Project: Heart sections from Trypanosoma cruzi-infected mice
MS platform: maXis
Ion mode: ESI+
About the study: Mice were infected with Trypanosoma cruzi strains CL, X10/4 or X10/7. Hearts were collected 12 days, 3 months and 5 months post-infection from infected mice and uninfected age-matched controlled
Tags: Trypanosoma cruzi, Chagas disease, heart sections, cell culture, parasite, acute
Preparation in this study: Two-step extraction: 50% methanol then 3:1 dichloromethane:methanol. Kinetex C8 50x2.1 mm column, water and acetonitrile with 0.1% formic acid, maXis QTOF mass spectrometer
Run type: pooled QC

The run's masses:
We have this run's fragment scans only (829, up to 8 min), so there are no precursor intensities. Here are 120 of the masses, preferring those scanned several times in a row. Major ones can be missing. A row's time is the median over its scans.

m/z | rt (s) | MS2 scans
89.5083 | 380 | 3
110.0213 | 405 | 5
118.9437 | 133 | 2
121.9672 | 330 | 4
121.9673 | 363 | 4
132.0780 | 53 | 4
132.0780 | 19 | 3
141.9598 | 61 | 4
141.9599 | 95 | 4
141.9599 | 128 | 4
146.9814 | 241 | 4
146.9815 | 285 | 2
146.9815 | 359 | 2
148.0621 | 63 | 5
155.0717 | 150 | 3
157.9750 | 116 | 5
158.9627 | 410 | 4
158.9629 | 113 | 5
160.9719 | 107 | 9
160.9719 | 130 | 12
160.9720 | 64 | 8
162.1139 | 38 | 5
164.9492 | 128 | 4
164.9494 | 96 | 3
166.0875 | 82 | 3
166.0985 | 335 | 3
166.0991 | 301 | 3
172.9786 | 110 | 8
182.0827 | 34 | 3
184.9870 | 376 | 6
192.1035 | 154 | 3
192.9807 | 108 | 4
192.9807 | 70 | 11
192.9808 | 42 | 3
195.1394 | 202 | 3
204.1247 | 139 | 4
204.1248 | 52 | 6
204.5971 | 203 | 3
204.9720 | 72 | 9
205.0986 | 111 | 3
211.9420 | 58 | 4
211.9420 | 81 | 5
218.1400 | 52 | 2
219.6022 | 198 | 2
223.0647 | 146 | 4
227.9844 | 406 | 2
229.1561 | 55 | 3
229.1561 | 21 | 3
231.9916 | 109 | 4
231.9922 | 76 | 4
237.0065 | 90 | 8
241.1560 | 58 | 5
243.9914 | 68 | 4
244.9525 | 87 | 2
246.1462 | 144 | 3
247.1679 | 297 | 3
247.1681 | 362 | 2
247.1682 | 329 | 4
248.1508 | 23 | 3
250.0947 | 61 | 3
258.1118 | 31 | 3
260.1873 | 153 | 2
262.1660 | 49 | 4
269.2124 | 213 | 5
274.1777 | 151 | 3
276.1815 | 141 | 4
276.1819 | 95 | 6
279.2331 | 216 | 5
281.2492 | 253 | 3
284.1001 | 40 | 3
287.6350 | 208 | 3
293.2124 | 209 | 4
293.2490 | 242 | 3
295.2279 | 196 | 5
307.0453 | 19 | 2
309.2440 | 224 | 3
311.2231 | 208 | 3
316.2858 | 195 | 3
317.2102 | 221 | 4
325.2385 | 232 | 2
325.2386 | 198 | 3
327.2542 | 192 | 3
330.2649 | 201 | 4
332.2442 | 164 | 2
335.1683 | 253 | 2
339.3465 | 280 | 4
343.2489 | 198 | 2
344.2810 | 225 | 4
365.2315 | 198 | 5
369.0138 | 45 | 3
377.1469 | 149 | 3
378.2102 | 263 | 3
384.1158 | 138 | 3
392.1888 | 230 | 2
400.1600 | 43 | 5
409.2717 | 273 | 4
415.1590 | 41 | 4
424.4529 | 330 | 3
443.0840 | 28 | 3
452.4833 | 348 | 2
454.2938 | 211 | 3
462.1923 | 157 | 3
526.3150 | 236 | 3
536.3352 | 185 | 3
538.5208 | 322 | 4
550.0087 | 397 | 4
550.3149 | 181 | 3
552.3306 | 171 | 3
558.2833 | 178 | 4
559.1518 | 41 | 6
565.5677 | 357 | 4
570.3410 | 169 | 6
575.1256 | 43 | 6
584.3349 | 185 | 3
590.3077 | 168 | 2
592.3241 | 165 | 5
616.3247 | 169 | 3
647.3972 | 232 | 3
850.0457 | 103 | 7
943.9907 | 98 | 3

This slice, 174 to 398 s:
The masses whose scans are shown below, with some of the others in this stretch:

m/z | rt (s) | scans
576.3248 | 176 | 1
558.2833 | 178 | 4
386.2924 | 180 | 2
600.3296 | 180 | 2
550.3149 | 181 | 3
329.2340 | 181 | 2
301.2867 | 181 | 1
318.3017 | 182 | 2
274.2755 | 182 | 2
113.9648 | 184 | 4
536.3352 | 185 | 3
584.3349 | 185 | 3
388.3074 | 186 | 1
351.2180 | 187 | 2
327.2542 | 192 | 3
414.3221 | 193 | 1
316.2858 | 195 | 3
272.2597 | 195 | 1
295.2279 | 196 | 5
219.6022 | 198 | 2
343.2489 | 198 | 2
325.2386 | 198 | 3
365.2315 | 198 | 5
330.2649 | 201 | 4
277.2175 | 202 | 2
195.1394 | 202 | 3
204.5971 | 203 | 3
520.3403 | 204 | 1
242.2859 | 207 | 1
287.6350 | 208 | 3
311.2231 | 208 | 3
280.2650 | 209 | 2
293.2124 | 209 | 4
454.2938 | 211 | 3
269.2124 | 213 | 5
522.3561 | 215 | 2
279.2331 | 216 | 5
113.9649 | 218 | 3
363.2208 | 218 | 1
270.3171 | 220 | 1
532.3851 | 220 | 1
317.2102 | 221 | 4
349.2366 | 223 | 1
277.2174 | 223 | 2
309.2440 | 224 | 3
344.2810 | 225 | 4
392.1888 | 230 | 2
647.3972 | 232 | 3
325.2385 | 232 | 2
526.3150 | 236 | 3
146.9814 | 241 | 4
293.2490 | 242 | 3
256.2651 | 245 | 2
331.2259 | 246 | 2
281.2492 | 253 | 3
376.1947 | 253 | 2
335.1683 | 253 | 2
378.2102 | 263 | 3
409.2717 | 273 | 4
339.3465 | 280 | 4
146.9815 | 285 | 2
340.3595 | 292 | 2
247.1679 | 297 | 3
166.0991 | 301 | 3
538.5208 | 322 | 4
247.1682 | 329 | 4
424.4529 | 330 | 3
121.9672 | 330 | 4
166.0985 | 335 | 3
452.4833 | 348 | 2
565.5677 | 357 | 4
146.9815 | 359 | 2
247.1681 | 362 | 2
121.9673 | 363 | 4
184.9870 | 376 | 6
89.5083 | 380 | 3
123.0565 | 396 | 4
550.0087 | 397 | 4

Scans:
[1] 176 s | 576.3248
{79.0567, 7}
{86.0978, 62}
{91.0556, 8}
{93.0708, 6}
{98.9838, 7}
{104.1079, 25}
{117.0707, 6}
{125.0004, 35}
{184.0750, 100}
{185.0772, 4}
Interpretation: C28H51NO9P+; most likely C28H50NO9P as [M+H]+. No structure assigned. Likely class: Glycerophospholipids.
Fragment ions: 184.0750 C5H15NO4P+; 125.0004 C2H6O4P+; 117.0707 C9H9+; 104.1079 C5H14NO+; 98.9838 H4O4P+; 93.0708 C7H9+; 91.0556 C7H7+; 86.0978 C5H12N+; 79.0567 C6H7+

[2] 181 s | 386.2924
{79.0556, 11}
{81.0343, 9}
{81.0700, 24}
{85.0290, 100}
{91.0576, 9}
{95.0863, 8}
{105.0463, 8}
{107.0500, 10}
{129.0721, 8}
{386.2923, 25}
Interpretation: Ion formula probably C21H40NO5+. Likely class: Fatty Acyls.
Fragment ions: 386.2923 C21H40NO5+ (precursor); 129.0721 C10H9+; 107.0500 C7H7O+; 95.0863 C7H11+; 85.0290 C4H5O2+; 81.0700 C6H9+; 81.0343 C5H5O+; 79.0556 C6H7+

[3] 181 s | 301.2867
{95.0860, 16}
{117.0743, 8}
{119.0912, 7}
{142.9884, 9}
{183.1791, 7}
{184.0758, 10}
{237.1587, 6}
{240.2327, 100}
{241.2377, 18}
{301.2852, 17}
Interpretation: Ion formula probably C17H37N2O2+.
Fragment ions: 301.2852 C17H37N2O2+ (precursor); 240.2327 C15H30NO+ loss of C2H7NO; 95.0860 C7H11+
Candidates, with the chance of each: 39% lauramidopropyl dimethylamine oxide, CCCCCCCCCCCC(=O)NCCC[N+](C)(C)[O-] as [M+H]+; 4% 3-(dodecanoylamino)propyl-hydroxy-dimethylazanium, CCCCCCCCCCCC(=O)NCCC[N+](C)(C)O as [M]+; 3% N-[3-(1-hydroxyethylamino)propyl]dodecanamide, CCCCCCCCCCCC(=O)NCCCNC(C)O as [M+H]+; 54% something else

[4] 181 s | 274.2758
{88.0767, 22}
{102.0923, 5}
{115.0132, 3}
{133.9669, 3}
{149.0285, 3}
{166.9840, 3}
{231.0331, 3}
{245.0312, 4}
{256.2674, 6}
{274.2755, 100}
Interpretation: Ion formula probably C16H36NO2+.

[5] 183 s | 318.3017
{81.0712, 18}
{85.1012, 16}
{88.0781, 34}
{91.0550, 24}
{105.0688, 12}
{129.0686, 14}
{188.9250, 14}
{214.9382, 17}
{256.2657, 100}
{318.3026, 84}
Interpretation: Ion formula probably C18H40NO3+.
Fragment ions: 318.3026 C18H40NO3+ (precursor); 256.2657 C16H34NO+ loss of C2H6O2; 91.0550 C7H7+; 88.0781 C4H10NO+; 85.1012 C6H13+; 81.0712 C6H9+

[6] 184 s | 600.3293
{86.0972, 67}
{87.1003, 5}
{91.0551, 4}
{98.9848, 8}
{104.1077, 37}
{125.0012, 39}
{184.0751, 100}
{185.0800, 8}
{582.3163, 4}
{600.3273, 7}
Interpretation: C30H51NO9P+; most likely C30H50NO9P as [M+H]+. No structure assigned. Likely class: Glycerophospholipids.
Fragment ions: 184.0751 C5H15NO4P+; 125.0012 C2H6O4P+; 104.1077 C5H14NO+; 98.9848 H4O4P+; 86.0972 C5H12N+

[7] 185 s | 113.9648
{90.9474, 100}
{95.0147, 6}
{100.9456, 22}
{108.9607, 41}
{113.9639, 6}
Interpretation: Probably not a sample metabolite as such: iron adduct ion, FeC2H4NO+. This scan alone may not settle the call.

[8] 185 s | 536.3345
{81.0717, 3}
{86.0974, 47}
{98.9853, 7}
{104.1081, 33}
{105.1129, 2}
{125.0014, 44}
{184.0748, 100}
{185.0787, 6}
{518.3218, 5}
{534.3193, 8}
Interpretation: C26H51NO8P+; most likely C26H50NO8P as [M+H]+. No structure assigned. Likely class: Glycerophospholipids.
Fragment ions: 184.0748 C5H15NO4P+; 125.0014 C2H6O4P+; 104.1081 C5H14NO+; 98.9853 H4O4P+; 86.0974 C5H12N+

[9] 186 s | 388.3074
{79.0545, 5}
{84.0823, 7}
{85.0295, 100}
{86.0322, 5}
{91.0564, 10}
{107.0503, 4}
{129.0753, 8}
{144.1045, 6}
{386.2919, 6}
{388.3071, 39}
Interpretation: Ion formula probably C21H42NO5+. This scan alone may not settle the call.
Fragment ions: 388.3071 C21H42NO5+ (precursor); 144.1045 C7H14NO2+; 107.0503 C7H7O+; 91.0564 C7H7+; 85.0295 C4H5O2+; 84.0823 C5H10N+; 79.0545 C6H7+

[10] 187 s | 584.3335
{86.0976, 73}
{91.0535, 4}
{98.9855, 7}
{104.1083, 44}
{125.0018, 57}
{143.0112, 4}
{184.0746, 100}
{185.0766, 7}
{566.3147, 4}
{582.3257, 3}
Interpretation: Tentatively the lipid LPC 22:6;O (C30H50NO8P, [M+H]+).
Fragment ions: 184.0746 C5H15NO4P+; 143.0112 C2H8O5P+; 125.0018 C2H6O4P+; 104.1083 C5H14NO+; 98.9855 H4O4P+; 86.0976 C5H12N+

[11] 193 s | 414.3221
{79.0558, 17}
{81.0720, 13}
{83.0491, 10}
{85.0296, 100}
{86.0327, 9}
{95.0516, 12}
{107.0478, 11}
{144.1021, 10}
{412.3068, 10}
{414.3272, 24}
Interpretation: Ion formula probably C23H44NO5+. This scan alone may not settle the call.
Fragment ions: 414.3272 C23H44NO5+ (precursor); 144.1021 C7H14NO2+; 95.0516 C6H7O+; 85.0296 C4H5O2+; 83.0491 C5H7O+; 81.0720 C6H9+; 79.0558 C6H7+

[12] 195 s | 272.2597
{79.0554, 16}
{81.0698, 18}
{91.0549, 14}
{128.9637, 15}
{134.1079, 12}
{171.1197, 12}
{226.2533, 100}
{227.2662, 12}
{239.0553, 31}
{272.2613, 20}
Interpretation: Ion formula probably C16H34NO2+.

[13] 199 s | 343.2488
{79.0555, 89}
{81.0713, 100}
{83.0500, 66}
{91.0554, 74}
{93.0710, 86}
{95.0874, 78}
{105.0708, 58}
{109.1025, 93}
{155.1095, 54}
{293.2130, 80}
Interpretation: C19H35O5+; most likely C19H34O5 as [M+H]+. No structure assigned.
Fragment ions: 293.2130 C18H29O3+; 155.1095 C9H15O2+; 109.1025 C8H13+; 105.0708 C8H9+; 95.0874 C7H11+; 93.0710 C7H9+; 91.0554 C7H7+; 83.0500 C5H7O+; 81.0713 C6H9+; 79.0555 C6H7+

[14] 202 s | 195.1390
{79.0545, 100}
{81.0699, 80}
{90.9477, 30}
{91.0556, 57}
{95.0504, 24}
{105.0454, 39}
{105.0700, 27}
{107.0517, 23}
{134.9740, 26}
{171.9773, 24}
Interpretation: Ion formula probably C12H19O2+. Some main peaks are unassigned, so the spectrum may be mixed.

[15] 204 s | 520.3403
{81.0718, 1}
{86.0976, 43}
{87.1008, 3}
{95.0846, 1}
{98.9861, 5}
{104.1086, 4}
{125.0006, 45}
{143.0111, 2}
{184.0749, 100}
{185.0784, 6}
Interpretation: Likely the lipid LPC 18:2 (C26H50NO7P, [M+H]+).
Fragment ions: 184.0749 C5H15NO4P+; 125.0006 C2H6O4P+; 104.1086 C5H14NO+; 98.9861 H4O4P+; 86.0976 C5H12N+

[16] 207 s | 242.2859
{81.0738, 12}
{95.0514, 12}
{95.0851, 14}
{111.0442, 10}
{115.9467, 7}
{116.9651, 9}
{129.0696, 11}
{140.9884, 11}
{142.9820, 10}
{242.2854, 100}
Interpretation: Ion formula probably C16H36N+. This scan alone may not settle the call.

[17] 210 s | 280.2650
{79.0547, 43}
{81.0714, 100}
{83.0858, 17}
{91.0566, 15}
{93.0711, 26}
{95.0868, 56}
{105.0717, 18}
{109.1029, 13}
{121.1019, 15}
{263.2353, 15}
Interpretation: Composition C18H34NO+; not identified further.
Fragment ions: 121.1019 C9H13+; 109.1029 C8H13+; 105.0717 C8H9+; 95.0868 C7H11+; 93.0711 C7H9+; 91.0566 C7H7+; 83.0858 C6H11+; 81.0714 C6H9+; 79.0547 C6H7+

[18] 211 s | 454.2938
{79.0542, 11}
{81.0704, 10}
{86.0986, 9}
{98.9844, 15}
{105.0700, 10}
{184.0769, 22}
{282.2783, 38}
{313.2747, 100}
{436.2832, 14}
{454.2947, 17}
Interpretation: Ion formula probably C21H45NO7P+. Likely class: Glycerophospholipids.
Fragment ions: 454.2947 C21H45NO7P+ (precursor); 436.2832 C21H43NO6P+ loss of H2O; 313.2747 C19H37O3+; 105.0700 C8H9+; 98.9844 H4O4P+; 86.0986 C5H12N+; 81.0704 C6H9+; 79.0542 C6H7+

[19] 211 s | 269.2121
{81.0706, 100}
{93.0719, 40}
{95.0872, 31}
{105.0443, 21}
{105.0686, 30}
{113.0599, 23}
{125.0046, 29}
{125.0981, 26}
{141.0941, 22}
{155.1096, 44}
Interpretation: Ion formula probably C16H29O3+.

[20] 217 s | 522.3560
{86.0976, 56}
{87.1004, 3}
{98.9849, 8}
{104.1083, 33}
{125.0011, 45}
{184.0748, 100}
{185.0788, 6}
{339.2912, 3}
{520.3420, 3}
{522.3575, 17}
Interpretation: Ion formula probably C26H53NO7P+. This scan alone may not settle the call.
Fragment ions: 522.3575 C26H53NO7P+ (precursor); 184.0748 C5H15NO4P+; 125.0011 C2H6O4P+; 104.1083 C5H14NO+; 98.9849 H4O4P+; 86.0976 C5H12N+

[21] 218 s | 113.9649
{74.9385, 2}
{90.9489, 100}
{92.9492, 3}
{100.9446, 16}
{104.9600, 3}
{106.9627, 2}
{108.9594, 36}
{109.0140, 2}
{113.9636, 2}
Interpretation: Probably not a sample metabolite as such: iron adduct ion, FeC2H4NO+. This scan alone may not settle the call.

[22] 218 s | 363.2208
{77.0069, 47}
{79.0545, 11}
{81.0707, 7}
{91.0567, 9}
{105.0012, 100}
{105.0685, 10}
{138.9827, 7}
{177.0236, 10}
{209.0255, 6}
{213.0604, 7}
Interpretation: C18H35O5S+; most likely C18H34O5S as [M+H]+. No structure assigned. Likely class: Carboxylic acids and derivatives. This scan alone may not settle the call.
Fragment ions: 177.0236 C6H9O4S+; 105.0012 C3H5O2S+; 81.0707 C6H9+; 79.0545 C6H7+; 77.0069 C2H5OS+

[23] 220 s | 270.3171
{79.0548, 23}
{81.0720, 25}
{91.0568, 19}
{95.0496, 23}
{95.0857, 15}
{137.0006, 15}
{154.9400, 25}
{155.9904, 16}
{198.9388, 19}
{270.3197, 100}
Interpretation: Composition C18H40N+; not identified further. This scan alone may not settle the call. Some main peaks are unassigned, so the spectrum may be mixed.

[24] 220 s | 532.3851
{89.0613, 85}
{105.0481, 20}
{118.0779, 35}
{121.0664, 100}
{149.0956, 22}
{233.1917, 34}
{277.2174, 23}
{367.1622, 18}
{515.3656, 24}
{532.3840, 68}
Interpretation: Ion formula probably C28H54NO8+.
Fragment ions: 532.3840 C28H54NO8+ (precursor); 515.3656 C28H51O8+ loss of NH3; 277.2174 C18H29O2+; 233.1917 C16H25O+; 121.0664 C8H9O+
Candidates for C28H50O8 [M+NH4]+, with the chance of each: 38% CC(C)(C)CC(C)(C)c1ccc(OCCOCCOCCOCCOCCOCCOCCO)cc1; 62% something else

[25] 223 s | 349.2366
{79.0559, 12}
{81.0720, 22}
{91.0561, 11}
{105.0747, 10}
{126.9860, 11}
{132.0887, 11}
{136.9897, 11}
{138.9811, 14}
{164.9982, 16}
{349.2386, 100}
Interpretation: Composition C21H33O4+; not identified further. This scan alone may not settle the call.

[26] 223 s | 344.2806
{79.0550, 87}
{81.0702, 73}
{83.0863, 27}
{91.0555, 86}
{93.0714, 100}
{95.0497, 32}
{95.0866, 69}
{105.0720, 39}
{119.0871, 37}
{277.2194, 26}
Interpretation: C19H38NO4+; most likely C19H34O4 as [M+NH4]+. No structure assigned.
Fragment ions: 277.2194 C18H29O2+; 119.0871 C9H11+; 105.0720 C8H9+; 95.0866 C7H11+; 95.0497 C6H7O+; 93.0714 C7H9+; 91.0555 C7H7+; 83.0863 C6H11+; 81.0702 C6H9+; 79.0550 C6H7+

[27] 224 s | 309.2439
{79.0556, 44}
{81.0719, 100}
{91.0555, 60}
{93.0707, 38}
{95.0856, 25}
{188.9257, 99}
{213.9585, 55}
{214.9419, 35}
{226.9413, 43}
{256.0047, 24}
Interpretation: Appears at about the same time as scan 26, and together they fit one molecule, C19H34O4, as [M+NH4]+ there and [M+H-H2O]+ here. So this ion is probably C19H33O3+.

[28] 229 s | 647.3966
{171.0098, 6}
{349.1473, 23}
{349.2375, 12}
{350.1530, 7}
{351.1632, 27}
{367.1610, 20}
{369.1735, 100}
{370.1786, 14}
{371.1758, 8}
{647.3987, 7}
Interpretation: Ion formula probably C33H60O10P+. Another ion of the same compound would help confirm this.
Fragment ions: 647.3987 C33H60O10P+ (precursor); 369.1735 C15H30O8P+; 349.2375 C21H33O4+

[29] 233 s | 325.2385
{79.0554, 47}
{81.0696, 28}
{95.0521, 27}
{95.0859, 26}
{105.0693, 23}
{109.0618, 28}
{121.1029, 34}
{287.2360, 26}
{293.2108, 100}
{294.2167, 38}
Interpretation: Ion formula probably C19H33O4+.

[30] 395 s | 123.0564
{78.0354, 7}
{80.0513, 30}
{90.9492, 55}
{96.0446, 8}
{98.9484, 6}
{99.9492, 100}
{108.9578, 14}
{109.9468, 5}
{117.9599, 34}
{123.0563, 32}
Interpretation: Ion formula probably C6H7N2O+. This scan alone may not settle the call. Some main peaks are unassigned, so the spectrum may be mixed.

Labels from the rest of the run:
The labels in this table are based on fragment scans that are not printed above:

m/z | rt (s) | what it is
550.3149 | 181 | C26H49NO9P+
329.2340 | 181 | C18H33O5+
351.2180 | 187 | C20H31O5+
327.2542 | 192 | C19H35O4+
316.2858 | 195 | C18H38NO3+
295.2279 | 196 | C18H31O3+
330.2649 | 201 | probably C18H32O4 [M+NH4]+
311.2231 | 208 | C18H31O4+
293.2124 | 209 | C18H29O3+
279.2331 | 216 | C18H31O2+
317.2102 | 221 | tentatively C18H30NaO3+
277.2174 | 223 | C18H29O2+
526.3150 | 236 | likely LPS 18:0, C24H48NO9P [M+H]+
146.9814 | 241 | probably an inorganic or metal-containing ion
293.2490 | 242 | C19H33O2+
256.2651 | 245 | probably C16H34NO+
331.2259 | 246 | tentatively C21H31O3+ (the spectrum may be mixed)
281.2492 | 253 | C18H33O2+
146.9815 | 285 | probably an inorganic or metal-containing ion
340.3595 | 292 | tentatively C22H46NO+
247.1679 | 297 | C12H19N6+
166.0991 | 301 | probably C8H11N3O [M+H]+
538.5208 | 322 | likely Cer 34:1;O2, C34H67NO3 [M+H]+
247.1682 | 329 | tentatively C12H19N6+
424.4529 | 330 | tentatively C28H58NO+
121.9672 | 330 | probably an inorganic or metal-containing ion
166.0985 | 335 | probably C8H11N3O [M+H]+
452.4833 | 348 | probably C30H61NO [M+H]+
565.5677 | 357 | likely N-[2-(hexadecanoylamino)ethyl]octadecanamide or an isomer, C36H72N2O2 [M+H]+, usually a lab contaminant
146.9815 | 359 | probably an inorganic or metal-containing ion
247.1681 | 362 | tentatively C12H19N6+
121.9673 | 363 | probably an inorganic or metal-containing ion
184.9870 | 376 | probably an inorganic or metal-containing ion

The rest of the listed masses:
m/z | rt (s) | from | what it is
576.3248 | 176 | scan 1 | probably C28H50NO9P [M+H]+
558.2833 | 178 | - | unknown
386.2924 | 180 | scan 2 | tentatively C21H40NO5+
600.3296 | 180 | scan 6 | probably C30H50NO9P [M+H]+
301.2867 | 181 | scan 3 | tentatively C17H37N2O2+
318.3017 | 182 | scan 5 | tentatively C18H40NO3+
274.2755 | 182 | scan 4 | tentatively C16H36NO2+
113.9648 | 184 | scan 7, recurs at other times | probably an iron adduct ion (perhaps background, or a peak's tail)
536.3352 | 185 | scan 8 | probably C26H50NO8P [M+H]+
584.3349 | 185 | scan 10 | tentatively LPC 22:6;O, C30H50NO8P [M+H]+
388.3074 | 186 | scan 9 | tentatively C21H42NO5+
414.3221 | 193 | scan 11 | tentatively C23H44NO5+
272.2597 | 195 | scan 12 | tentatively C16H34NO2+
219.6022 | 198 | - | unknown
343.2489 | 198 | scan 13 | probably C19H34O5 [M+H]+
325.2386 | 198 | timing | probably [M+H-H2O]+ of the molecule that gives 343.2489 (C19H34O5)
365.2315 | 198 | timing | probably [M+Na]+ of the molecule that gives 343.2489 (C19H34O5)
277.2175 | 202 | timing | probably [M+H-2H2O]+ of the molecule that gives 330.2649 (C18H32O4)
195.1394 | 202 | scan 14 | tentatively C12H19O2+ (the spectrum may be mixed)
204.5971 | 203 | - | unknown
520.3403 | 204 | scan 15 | likely LPC 18:2, C26H50NO7P [M+H]+
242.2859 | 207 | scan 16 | tentatively C16H36N+
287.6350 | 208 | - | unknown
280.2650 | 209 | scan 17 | C18H34NO+
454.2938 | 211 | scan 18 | tentatively C21H45NO7P+
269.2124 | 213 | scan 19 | tentatively C16H29O3+
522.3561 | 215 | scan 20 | tentatively C26H53NO7P+
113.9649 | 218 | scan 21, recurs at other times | probably an iron adduct ion (perhaps background, or a peak's tail)
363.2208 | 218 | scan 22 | probably C18H34O5S [M+H]+
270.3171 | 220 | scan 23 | probably C18H40N+ (the spectrum may be mixed)
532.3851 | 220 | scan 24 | tentatively C28H54NO8+
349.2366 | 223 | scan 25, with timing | probably C21H33O4+, though it may just be [M+Na]+ of the molecule that gives 344.2810 (C19H34O4)
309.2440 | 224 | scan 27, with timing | probably [M+H-H2O]+ of the molecule that gives 344.2810 (C19H34O4)
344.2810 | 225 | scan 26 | probably C19H34O4 [M+NH4]+
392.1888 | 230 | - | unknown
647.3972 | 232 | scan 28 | tentatively C33H60O10P+
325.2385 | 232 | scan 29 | tentatively C19H33O4+
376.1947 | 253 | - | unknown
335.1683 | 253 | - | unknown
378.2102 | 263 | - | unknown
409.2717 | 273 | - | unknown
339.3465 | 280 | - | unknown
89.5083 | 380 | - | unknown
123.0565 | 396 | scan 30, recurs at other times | tentatively C6H7N2O+ (the spectrum may be mixed) (perhaps background, or a peak's tail)
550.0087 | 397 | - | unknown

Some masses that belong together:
- At 198 s, 3 masses probably come from one molecule, C19H34O5: 343.2489 [M+H]+, 365.2315 [M+Na]+ and 325.2386 [M+H-H2O]+.
- At 201 s, 2 masses probably come from one molecule, C18H32O4: 330.2649 [M+NH4]+ and 277.2175 [M+H-2H2O]+.
- At 225 s, 2 masses probably come from one molecule, C19H34O4: 344.2810 [M+NH4]+ and 309.2440 [M+H-H2O]+.